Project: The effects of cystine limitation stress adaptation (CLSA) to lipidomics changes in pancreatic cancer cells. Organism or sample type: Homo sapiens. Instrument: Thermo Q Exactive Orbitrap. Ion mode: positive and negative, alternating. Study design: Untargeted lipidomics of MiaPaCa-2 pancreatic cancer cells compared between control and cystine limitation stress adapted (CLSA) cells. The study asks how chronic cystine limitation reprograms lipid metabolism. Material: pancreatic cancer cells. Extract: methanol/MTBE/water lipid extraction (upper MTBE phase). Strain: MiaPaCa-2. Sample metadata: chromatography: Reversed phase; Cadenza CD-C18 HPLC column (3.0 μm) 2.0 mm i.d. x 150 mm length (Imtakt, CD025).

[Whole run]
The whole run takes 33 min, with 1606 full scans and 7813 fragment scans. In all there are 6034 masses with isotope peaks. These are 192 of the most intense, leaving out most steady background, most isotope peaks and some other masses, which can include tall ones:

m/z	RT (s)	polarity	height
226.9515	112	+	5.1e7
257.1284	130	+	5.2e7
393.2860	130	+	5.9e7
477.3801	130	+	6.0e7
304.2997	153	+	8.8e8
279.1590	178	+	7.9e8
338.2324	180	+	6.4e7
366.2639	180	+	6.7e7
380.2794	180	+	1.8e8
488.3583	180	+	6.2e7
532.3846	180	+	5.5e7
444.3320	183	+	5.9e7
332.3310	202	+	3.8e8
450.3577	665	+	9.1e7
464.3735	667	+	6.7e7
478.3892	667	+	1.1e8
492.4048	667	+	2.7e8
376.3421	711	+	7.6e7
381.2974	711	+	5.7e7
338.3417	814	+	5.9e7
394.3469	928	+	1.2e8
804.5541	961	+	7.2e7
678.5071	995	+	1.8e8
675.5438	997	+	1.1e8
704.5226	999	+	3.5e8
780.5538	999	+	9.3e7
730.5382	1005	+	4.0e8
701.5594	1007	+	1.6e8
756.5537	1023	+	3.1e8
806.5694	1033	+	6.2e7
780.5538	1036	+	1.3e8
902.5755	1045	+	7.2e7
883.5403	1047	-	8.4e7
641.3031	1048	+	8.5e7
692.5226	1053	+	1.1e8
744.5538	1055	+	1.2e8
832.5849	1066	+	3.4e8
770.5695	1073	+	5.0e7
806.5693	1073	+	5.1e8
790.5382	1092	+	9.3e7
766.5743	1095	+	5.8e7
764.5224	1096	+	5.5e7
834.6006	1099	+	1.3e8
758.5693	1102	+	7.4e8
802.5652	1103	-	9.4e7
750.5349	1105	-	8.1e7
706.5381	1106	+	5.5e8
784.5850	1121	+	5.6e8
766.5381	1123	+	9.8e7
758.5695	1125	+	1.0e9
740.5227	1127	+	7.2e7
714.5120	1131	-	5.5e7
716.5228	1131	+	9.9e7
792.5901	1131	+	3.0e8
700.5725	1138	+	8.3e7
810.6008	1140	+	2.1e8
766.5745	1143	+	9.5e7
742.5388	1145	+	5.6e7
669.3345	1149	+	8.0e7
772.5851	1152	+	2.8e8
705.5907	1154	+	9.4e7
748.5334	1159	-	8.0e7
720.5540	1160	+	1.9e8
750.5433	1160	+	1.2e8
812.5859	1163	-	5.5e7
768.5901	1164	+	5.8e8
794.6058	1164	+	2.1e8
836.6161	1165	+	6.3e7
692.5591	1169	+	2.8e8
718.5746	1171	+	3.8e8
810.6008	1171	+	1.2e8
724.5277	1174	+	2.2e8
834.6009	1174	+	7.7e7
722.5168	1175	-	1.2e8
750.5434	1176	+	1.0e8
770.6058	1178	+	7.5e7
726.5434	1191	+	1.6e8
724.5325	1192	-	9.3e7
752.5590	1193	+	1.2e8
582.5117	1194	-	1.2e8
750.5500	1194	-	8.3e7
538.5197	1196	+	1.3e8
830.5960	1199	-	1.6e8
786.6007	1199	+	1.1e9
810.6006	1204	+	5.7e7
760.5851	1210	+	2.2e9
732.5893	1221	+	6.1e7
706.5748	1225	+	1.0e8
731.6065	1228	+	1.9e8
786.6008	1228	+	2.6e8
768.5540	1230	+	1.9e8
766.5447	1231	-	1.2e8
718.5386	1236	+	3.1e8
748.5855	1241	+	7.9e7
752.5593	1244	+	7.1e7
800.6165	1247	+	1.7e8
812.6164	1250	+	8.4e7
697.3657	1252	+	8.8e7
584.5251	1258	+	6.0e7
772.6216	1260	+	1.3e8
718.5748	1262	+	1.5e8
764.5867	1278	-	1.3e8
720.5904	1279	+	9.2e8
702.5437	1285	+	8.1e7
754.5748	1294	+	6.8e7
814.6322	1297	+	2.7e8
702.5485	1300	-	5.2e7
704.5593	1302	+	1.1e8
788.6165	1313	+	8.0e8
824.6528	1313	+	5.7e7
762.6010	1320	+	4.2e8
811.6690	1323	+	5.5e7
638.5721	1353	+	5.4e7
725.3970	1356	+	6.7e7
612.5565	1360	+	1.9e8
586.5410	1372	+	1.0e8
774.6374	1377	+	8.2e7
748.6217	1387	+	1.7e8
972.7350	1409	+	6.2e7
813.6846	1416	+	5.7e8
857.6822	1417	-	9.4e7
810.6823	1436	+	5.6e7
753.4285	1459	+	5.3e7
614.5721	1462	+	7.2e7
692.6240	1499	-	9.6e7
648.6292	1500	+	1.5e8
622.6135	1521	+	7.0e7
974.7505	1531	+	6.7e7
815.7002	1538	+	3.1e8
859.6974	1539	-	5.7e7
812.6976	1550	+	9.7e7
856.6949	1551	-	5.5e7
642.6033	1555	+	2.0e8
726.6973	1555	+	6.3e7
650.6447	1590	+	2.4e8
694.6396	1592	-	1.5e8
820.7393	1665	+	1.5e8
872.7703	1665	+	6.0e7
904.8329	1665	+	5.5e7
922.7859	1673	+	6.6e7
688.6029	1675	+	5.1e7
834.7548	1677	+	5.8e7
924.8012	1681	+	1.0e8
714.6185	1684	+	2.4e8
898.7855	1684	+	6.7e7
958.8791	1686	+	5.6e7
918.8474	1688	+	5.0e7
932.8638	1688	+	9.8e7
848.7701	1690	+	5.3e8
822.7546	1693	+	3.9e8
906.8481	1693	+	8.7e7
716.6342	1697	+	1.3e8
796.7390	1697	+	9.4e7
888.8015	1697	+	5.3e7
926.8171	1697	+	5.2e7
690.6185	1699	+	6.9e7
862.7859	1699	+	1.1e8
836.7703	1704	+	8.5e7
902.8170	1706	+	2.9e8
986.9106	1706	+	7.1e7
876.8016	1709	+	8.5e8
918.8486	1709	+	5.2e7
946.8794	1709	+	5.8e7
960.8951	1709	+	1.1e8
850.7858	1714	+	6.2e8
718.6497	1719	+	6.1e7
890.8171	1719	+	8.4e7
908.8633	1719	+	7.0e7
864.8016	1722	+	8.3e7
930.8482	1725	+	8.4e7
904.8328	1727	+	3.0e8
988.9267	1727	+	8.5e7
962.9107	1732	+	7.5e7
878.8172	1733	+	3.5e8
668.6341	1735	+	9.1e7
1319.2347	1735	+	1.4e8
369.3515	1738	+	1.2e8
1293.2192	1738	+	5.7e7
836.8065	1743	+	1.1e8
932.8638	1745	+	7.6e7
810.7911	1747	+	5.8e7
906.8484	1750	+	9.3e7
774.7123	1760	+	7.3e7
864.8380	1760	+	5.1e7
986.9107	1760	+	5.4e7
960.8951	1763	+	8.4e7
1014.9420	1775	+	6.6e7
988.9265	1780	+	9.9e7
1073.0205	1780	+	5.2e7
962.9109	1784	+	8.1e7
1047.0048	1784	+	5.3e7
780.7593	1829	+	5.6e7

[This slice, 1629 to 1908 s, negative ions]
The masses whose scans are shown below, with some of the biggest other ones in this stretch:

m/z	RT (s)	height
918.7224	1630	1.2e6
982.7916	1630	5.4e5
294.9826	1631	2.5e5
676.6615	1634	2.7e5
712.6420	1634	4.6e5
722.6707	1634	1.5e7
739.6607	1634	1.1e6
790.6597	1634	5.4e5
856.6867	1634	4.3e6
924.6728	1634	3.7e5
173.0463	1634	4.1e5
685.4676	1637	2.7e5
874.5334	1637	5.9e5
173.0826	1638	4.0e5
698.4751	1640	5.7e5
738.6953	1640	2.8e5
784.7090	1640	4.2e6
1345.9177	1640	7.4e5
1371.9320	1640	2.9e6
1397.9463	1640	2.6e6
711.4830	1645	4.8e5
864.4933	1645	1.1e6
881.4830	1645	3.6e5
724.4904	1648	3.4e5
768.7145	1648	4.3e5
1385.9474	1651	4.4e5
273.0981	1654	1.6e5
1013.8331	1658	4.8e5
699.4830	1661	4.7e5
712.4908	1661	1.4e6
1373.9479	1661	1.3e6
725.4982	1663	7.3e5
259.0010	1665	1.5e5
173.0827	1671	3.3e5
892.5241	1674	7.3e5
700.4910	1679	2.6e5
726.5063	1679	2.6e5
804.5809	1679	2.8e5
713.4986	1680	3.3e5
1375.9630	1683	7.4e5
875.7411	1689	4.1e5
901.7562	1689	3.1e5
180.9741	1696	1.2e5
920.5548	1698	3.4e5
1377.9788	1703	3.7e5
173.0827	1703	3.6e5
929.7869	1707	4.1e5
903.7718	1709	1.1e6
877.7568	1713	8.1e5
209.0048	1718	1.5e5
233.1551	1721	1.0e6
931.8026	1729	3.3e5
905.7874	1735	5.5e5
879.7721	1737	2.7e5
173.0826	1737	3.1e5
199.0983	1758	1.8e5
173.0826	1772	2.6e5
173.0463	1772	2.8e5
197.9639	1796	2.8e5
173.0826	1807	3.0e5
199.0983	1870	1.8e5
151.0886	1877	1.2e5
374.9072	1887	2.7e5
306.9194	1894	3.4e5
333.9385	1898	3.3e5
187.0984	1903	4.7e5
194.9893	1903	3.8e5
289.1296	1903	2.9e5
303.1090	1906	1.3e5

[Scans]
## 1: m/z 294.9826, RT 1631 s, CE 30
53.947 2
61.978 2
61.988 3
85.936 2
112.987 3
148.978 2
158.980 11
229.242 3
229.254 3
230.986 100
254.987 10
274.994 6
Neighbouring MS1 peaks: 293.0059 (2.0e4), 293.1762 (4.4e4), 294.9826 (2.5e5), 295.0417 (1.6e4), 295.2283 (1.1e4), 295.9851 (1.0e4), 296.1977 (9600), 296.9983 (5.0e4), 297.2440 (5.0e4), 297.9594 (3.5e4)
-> Likely formula C5H3F7O2 ([M-H+HCOONa]-, ion C6H3F7NaO4-). Another ion of the same compound would help confirm this.
Peak assignments: 230.986: C5H2F6NaO2- loss of CHFO2

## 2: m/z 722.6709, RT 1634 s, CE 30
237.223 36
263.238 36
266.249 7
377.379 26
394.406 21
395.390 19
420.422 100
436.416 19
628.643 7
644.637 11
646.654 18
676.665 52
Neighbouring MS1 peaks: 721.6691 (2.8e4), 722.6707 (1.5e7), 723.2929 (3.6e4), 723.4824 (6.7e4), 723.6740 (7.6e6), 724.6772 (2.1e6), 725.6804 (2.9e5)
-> Ion formula probably C45H88NO5-. Another ion of the same compound would help confirm this.
Peak assignments: 644.637: C43H82NO2- loss of C2H6O3; 628.643: C43H82NO- loss of C2H6O4; 436.416: C28H54NO2-; 420.422: C28H54NO-; 395.390: C26H51O2-; 394.406: C26H52NO-; 377.379: C26H49O-; 266.249: C17H32NO-; 263.238: C18H31O-; 237.223: C16H29O-

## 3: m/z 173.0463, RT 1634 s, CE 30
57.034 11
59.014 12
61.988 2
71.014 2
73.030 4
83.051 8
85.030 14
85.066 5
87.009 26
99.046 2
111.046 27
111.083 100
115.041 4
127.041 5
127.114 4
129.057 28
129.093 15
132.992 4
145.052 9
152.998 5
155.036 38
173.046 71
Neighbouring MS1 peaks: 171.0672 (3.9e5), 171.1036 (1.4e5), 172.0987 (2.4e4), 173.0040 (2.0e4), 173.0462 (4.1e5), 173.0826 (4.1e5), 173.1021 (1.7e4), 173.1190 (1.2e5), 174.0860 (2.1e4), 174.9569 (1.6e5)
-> Composition C7H9O5-; not identified further. The spectrum may be mixed.
Peak assignments: 173.046: precursor; 155.036: C7H7O4- loss of H2O; 145.052: C6H9O4- loss of CO; 129.057: C6H9O3- loss of CO2; 127.041: C6H7O3- loss of CH2O2; 115.041: C5H7O3- loss of C2H2O2; 111.046: C6H7O2- loss of CH2O3; 87.009: C3H3O3- loss of C4H6O2; 85.066: C5H9O- loss of C2O4; 85.030: C4H5O2- loss of C3H4O3; 83.051: C5H7O- loss of C2H2O4; 73.030: C3H5O2- loss of C4H4O3; 59.014: C2H3O2- loss of C5H6O3; 57.034: C3H5O- loss of C4H4O4

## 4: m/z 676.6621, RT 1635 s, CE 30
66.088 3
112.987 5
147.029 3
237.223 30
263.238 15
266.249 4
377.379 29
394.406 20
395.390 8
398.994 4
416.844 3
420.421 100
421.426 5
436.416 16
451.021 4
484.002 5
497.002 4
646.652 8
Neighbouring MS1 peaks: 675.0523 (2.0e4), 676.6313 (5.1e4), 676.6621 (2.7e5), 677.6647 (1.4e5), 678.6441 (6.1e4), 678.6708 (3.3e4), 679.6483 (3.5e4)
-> Composition C44H86NO3-; not identified further. Likely class: Sphingolipids.
Peak assignments: 646.652: C43H84NO2- loss of CH2O; 436.416: C28H54NO2-; 420.421: C28H54NO-; 395.390: C26H51O2-; 394.406: C26H52NO-; 377.379: C26H49O-; 266.249: C17H32NO-; 263.238: C18H31O-; 237.223: C16H29O-

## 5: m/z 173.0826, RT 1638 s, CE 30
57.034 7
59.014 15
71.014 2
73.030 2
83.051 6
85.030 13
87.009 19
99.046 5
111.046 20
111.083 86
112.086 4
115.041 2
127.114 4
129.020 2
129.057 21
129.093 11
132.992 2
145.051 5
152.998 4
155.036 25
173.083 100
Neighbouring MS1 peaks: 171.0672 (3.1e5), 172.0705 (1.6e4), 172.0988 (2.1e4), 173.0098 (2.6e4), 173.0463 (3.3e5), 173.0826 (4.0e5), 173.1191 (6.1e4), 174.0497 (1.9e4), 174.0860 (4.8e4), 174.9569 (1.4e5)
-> Likely formula C8H14O4 ([M-H]-, ion C8H13O4-).
Peak assignments: 173.083: precursor; 145.051: C6H9O4- loss of C2H4; 129.093: C7H13O2- loss of CO2; 129.057: C6H9O3- loss of C2H4O; 111.083: C7H11O- loss of CH2O3; 111.046: C6H7O2- loss of C2H6O2; 99.046: C5H7O2- loss of C3H6O2; 87.009: C3H3O3- loss of C5H10O; 85.030: C4H5O2- loss of C4H8O2; 83.051: C5H7O- loss of C3H6O3; 59.014: C2H3O2- loss of C6H10O2; 57.034: C3H5O- loss of C5H8O3

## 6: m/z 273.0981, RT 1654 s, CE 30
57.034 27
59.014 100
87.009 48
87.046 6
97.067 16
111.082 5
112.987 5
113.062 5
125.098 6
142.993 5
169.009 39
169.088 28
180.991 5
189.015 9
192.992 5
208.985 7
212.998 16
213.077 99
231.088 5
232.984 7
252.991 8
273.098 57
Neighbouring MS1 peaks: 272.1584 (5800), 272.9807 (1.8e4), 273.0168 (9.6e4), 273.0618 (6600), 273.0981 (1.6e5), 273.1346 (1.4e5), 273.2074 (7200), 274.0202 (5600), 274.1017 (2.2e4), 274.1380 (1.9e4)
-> Composition C12H17O7-; not identified further.
Peak assignments: 273.098: precursor; 231.088: C10H15O6- loss of C2H2O; 213.077: C10H13O5- loss of C2H4O2; 169.088: C9H13O3- loss of C3H4O4; 125.098: C8H13O- loss of C4H4O6; 113.062: C6H9O2- loss of C6H8O5; 111.082: C7H11O- loss of C5H6O6; 97.067: C6H9O- loss of C6H8O6; 87.046: C4H7O2- loss of C8H10O5; 87.009: C3H3O3- loss of C9H14O4; 59.014: C2H3O2-; 57.034: C3H5O-

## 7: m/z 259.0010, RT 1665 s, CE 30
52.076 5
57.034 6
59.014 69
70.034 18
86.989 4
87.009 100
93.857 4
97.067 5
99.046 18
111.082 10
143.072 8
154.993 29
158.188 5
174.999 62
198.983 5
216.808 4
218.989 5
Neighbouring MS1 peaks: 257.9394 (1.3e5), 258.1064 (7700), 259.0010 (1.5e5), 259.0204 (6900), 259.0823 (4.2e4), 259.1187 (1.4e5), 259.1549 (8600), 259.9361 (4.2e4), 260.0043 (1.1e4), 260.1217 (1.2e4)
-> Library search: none. Formula: undetermined. Small ions: 87.009 C3H3O3-, 59.014 C2H3O2-, 57.034 C3H5O-. The spectrum may be mixed.

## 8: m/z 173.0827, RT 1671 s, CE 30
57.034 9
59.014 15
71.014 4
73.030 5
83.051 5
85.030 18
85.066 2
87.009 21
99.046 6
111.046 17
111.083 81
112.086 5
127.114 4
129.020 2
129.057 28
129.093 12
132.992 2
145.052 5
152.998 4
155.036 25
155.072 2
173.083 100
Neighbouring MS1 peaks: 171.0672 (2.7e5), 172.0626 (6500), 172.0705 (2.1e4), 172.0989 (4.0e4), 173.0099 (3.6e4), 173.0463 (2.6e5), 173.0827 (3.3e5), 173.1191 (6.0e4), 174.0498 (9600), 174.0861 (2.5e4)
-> Likely formula C8H14O4 ([M-H]-, ion C8H13O4-).
Peak assignments: 173.083: precursor; 145.052: C6H9O4- loss of C2H4; 129.093: C7H13O2- loss of CO2; 129.057: C6H9O3- loss of C2H4O; 111.083: C7H11O- loss of CH2O3; 111.046: C6H7O2- loss of C2H6O2; 99.046: C5H7O2- loss of C3H6O2; 87.009: C3H3O3- loss of C5H10O; 85.030: C4H5O2- loss of C4H8O2; 83.051: C5H7O- loss of C3H6O3; 73.030: C3H5O2- loss of C5H8O2; 71.014: C3H3O2- loss of C5H10O2; 59.014: C2H3O2- loss of C6H10O2; 57.034: C3H5O- loss of C5H8O3

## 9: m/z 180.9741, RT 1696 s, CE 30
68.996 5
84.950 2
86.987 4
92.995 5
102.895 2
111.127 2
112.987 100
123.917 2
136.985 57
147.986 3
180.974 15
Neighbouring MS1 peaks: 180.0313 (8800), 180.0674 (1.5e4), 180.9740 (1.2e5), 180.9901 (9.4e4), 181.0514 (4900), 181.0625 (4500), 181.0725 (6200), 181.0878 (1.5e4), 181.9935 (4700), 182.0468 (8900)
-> Likely inorganic or metal-containing ion. The spectrum may be mixed.

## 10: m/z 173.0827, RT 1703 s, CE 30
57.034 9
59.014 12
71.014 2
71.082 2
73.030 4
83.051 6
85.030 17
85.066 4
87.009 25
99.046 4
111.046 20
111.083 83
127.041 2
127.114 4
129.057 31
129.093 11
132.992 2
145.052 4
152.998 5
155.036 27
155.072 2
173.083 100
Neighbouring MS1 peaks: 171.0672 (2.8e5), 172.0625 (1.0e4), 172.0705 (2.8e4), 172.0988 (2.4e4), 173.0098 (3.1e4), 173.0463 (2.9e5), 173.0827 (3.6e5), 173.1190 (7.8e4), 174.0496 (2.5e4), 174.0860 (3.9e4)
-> Likely formula C8H14O4 ([M-H]-, ion C8H13O4-).
Peak assignments: 173.083: precursor; 145.052: C6H9O4- loss of C2H4; 129.093: C7H13O2- loss of CO2; 129.057: C6H9O3- loss of C2H4O; 111.083: C7H11O- loss of CH2O3; 111.046: C6H7O2- loss of C2H6O2; 99.046: C5H7O2- loss of C3H6O2; 87.009: C3H3O3- loss of C5H10O; 85.066: C5H9O- loss of C3H4O3; 85.030: C4H5O2- loss of C4H8O2; 83.051: C5H7O- loss of C3H6O3; 73.030: C3H5O2- loss of C5H8O2; 59.014: C2H3O2- loss of C6H10O2; 57.034: C3H5O- loss of C5H8O3

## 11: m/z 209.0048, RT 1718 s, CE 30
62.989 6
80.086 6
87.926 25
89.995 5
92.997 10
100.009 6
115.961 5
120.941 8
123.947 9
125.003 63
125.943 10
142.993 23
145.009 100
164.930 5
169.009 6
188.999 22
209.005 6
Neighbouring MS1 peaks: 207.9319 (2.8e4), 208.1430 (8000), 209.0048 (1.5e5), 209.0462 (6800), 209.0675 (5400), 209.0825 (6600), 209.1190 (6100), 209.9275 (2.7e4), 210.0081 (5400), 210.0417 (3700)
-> Ion formula probably C5H3F6O2-.
Peak assignments: 209.005: precursor; 188.999: C5H2F5O2- loss of HF; 145.009: C4H2F5- loss of CHFO2; 142.993: C4F5- loss of CH3FO2; 125.003: C4HF4- loss of CH2F2O2; 92.997: C3F3- loss of C2H3F3O2; 62.989: CFO2- loss of C4H3F5

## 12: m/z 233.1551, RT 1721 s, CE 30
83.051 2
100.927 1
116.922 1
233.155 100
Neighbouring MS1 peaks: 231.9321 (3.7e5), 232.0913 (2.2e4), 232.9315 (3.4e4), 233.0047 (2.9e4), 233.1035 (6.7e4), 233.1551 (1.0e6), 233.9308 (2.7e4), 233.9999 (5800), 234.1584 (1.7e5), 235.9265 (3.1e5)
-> Composition C15H21O2-; not identified further.
Peak assignments: 233.155: precursor; 83.051: C5H7O- loss of C10H14O

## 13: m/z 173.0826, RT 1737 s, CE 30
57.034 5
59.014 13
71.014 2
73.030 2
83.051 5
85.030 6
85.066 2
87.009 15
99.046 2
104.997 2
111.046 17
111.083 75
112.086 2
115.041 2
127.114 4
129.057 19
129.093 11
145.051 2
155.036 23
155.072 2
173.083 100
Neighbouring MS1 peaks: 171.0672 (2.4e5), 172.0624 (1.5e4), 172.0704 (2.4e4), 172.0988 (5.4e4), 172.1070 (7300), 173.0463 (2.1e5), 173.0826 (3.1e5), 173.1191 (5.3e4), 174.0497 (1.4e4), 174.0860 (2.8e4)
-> Likely formula C8H14O4 ([M-H]-, ion C8H13O4-).
Peak assignments: 173.083: precursor; 129.093: C7H13O2- loss of CO2; 129.057: C6H9O3- loss of C2H4O; 111.083: C7H11O- loss of CH2O3; 111.046: C6H7O2- loss of C2H6O2; 87.009: C3H3O3- loss of C5H10O; 85.030: C4H5O2- loss of C4H8O2; 83.051: C5H7O- loss of C3H6O3; 59.014: C2H3O2- loss of C6H10O2; 57.034: C3H5O- loss of C5H8O3

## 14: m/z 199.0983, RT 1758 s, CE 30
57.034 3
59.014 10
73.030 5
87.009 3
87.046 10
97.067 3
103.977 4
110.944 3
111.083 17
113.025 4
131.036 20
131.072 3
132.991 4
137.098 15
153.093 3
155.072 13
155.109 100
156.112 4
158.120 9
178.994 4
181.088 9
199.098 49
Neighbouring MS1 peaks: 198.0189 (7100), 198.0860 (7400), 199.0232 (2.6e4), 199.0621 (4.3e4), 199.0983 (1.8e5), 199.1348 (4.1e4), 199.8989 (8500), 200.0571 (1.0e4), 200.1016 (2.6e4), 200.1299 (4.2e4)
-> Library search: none. Formula: undetermined. Precursor loses CO2 to 155.109, C5H8 to 131.036. Small ions: 137.098 C9H13O-, 87.046 C4H7O2-, 59.014 C2H3O2-.

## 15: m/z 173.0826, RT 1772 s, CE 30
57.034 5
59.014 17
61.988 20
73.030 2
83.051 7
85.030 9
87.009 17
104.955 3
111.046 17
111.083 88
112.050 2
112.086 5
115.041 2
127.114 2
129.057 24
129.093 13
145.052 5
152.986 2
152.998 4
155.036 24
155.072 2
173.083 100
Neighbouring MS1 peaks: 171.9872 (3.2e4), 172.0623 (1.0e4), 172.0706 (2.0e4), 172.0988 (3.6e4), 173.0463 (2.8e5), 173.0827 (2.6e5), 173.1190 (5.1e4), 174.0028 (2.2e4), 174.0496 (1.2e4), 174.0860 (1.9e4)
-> Composition C8H13O4-; not identified further.
Peak assignments: 173.083: precursor; 145.052: C6H9O4- loss of C2H4; 129.093: C7H13O2- loss of CO2; 129.057: C6H9O3- loss of C2H4O; 111.083: C7H11O- loss of CH2O3; 111.046: C6H7O2- loss of C2H6O2; 87.009: C3H3O3- loss of C5H10O; 85.030: C4H5O2- loss of C4H8O2; 83.051: C5H7O- loss of C3H6O3; 59.014: C2H3O2- loss of C6H10O2; 57.034: C3H5O- loss of C5H8O3

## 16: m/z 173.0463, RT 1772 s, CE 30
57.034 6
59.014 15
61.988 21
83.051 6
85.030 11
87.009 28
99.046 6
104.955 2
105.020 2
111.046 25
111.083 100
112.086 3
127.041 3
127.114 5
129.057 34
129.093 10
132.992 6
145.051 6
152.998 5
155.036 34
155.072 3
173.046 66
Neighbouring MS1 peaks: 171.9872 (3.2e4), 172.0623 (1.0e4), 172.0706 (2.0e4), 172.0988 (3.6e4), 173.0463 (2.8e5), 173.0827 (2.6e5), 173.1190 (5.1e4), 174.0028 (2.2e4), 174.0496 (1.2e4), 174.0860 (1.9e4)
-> Composition C7H9O5-; not identified further. The spectrum may be mixed.
Peak assignments: 173.046: precursor; 155.036: C7H7O4- loss of H2O; 145.051: C6H9O4- loss of CO; 129.057: C6H9O3- loss of CO2; 111.046: C6H7O2- loss of CH2O3; 99.046: C5H7O2- loss of C2H2O3; 87.009: C3H3O3- loss of C4H6O2; 85.030: C4H5O2- loss of C3H4O3; 83.051: C5H7O- loss of C2H2O4; 59.014: C2H3O2- loss of C5H6O3; 57.034: C3H5O- loss of C4H4O4

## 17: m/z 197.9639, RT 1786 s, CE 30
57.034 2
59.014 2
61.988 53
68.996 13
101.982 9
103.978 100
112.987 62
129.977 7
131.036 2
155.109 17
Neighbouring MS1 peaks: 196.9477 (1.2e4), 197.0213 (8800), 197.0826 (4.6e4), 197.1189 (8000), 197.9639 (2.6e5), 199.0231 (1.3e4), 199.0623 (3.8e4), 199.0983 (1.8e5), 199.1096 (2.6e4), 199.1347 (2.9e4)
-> Likely inorganic or metal-containing ion.

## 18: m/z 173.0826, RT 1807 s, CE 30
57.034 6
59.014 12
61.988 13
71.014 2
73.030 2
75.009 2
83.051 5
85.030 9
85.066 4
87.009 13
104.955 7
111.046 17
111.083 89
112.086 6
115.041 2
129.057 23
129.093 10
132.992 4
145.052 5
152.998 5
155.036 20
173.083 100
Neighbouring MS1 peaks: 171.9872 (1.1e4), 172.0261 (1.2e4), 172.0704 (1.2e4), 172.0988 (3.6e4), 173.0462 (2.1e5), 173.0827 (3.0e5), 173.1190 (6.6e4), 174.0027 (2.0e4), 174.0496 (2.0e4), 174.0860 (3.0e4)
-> Composition C8H13O4-; not identified further.
Peak assignments: 173.083: precursor; 145.052: C6H9O4- loss of C2H4; 129.093: C7H13O2- loss of CO2; 129.057: C6H9O3- loss of C2H4O; 111.083: C7H11O- loss of CH2O3; 111.046: C6H7O2- loss of C2H6O2; 87.009: C3H3O3- loss of C5H10O; 85.066: C5H9O- loss of C3H4O3; 85.030: C4H5O2- loss of C4H8O2; 83.051: C5H7O- loss of C3H6O3; 59.014: C2H3O2- loss of C6H10O2; 57.034: C3H5O- loss of C5H8O3

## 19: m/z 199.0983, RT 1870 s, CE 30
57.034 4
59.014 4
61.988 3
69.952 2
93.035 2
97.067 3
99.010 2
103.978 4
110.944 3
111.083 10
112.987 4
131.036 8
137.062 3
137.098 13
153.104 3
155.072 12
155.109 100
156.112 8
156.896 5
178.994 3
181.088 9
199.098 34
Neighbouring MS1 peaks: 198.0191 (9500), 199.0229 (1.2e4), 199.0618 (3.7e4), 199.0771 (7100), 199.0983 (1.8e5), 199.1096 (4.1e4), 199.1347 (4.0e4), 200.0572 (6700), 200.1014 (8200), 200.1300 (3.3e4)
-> Likely formula C10H16O4 ([M-H]-, ion C10H15O4-).
Peak assignments: 199.098: precursor; 181.088: C10H13O3- loss of H2O; 155.109: C9H15O2- loss of CO2; 155.072: C8H11O3- loss of C2H4O; 137.098: C9H13O- loss of CH2O3; 131.036: C5H7O4- loss of C5H8; 111.083: C7H11O- loss of C3H4O3; 59.014: C2H3O2- loss of C8H12O2
Candidates for C10H16O4 [M-H]-, with the chance of each: 0.05 2,7-dimethyloct-4-enedioic acid, CC(CC=CCC(C)C(=O)O)C(=O)O; 0.05 2,6R-Dimethyl-2E-octen-1,8-dioic acid, CC(=CCCC(C)CC(=O)O)C(=O)O; 0.90 none of these

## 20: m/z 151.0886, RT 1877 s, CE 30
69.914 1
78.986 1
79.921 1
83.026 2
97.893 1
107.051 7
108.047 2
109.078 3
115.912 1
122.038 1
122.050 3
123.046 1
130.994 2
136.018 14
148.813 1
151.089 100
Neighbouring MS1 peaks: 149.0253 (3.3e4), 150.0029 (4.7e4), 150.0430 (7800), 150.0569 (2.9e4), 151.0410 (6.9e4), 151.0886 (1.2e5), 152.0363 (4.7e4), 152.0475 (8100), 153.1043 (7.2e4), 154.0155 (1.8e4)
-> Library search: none. Formula: undetermined. Precursor loses C2H2O to 109.078, C5H8 to 83.026. Small ions: 83.026 C3H3N2O-.

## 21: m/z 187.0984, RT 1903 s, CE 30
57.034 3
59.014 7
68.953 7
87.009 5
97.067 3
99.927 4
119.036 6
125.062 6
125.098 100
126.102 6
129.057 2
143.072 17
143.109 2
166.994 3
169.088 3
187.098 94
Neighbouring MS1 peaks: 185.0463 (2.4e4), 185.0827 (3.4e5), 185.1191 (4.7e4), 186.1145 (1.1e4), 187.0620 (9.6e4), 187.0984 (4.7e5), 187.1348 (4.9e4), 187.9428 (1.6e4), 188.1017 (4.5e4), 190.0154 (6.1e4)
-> Ion formula probably C9H15O4-. This spectrum alone may not be enough to confirm it.
Peak assignments: 187.098: precursor; 143.072: C7H11O3- loss of C2H4O; 125.098: C8H13O- loss of CH2O3; 125.062: C7H9O2- loss of C2H6O2; 119.036: C4H7O4- loss of C5H8; 87.009: C3H3O3- loss of C6H12O; 59.014: C2H3O2- loss of C7H12O2

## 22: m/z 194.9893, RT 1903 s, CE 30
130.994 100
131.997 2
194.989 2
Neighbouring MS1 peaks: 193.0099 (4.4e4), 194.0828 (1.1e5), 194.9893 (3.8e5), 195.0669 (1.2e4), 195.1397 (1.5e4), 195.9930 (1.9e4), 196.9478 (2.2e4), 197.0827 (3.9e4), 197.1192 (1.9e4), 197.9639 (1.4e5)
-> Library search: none. Tentative formulas, best first: C5H8O4PS- 0.08.

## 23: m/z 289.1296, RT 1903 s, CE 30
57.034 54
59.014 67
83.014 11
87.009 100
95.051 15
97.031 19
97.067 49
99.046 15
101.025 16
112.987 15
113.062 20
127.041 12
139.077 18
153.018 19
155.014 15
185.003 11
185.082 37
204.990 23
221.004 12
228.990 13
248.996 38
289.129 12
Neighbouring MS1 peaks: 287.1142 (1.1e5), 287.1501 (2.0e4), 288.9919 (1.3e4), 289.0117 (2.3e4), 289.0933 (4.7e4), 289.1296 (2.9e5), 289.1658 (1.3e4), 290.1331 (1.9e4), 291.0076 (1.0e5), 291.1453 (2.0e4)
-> Ion formula probably C13H21O7-.
Peak assignments: 289.129: precursor; 185.082: C9H13O4- loss of C4H8O3; 139.077: C8H11O2- loss of C5H10O5; 127.041: C6H7O3- loss of C7H14O4; 113.062: C6H9O2- loss of C7H12O5; 101.025: C4H5O3- loss of C9H16O4; 99.046: C5H7O2- loss of C8H14O5; 97.067: C6H9O- loss of C7H12O6; 97.031: C5H5O2- loss of C8H16O5; 95.051: C6H7O- loss of C7H14O6; 87.009: C3H3O3-; 83.014: C4H3O2-; 59.014: C2H3O2-; 57.034: C3H5O-

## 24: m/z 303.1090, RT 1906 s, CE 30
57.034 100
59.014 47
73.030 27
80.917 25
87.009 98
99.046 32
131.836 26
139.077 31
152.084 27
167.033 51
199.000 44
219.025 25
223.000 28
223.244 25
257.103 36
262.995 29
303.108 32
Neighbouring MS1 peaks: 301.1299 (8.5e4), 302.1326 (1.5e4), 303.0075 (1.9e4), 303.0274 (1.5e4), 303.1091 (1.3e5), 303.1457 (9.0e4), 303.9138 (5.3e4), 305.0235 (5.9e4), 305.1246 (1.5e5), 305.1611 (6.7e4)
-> Ion formula probably C13H19O8-.
Peak assignments: 303.108: precursor; 257.103: C12H17O6- loss of CH2O2; 152.084: C9H12O2-•; 139.077: C8H11O2- loss of C5H8O6; 99.046: C5H7O2-; 87.009: C3H3O3-; 73.030: C3H5O2-; 59.014: C2H3O2-; 57.034: C3H5O-

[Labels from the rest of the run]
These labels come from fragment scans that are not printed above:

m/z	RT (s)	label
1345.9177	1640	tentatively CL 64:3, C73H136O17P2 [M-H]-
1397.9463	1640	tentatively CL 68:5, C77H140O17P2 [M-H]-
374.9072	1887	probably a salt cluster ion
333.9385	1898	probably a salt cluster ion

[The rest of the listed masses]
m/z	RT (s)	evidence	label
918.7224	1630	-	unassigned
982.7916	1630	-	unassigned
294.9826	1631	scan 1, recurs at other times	probably C5H3F7O2 [M-H+HCOONa]- (perhaps background, or a peak's tail)
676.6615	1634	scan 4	C44H86NO3-
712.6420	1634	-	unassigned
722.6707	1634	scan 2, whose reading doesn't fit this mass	unassigned
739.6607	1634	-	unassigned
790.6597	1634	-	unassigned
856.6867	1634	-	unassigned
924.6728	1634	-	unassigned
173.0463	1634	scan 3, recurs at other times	C7H9O5- (the spectrum may be mixed) (perhaps background, or a peak's tail)
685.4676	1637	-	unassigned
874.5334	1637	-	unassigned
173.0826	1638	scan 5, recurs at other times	probably C8H14O4 [M-H]- (perhaps background, or a peak's tail)
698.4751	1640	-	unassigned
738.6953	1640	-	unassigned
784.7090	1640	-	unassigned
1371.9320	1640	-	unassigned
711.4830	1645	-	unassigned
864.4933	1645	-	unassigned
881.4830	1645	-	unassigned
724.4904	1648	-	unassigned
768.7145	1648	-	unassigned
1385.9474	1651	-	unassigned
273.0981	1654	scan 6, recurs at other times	C12H17O7- (perhaps background, or a peak's tail)
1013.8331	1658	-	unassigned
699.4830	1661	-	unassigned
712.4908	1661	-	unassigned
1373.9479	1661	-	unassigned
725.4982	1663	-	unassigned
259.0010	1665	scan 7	unassigned
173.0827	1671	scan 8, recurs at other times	probably C8H14O4 [M-H]- (perhaps background, or a peak's tail)
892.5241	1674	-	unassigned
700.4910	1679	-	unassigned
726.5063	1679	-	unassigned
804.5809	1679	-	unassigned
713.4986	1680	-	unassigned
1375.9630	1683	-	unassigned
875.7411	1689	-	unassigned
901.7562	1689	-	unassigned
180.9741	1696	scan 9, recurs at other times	probably an inorganic or metal-containing ion (perhaps background, or a peak's tail)
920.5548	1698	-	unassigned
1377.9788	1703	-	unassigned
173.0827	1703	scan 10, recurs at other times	probably C8H14O4 [M-H]- (perhaps background, or a peak's tail)
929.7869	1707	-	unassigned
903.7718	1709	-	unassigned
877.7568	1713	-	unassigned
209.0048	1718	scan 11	tentatively C5H3F6O2-
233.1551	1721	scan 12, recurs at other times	C15H21O2- (perhaps background, or a peak's tail)
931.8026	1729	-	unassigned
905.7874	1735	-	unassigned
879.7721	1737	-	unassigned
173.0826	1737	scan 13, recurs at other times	probably C8H14O4 [M-H]- (perhaps background, or a peak's tail)
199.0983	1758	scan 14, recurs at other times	unassigned (perhaps background, or a peak's tail)
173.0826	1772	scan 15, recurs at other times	C8H13O4- (perhaps background, or a peak's tail)
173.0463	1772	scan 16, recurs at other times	C7H9O5- (the spectrum may be mixed) (perhaps background, or a peak's tail)
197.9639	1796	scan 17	probably an inorganic or metal-containing ion
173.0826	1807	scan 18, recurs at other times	C8H13O4- (perhaps background, or a peak's tail)
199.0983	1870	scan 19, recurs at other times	probably C10H16O4 [M-H]- (perhaps background, or a peak's tail)
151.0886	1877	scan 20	unassigned
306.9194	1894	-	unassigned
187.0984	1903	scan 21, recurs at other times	tentatively C9H15O4- (perhaps background, or a peak's tail)
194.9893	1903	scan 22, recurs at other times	unassigned (perhaps background, or a peak's tail)
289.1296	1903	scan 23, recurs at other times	tentatively C13H21O7- (perhaps background, or a peak's tail)
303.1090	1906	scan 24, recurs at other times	tentatively C13H19O8- (perhaps background, or a peak's tail)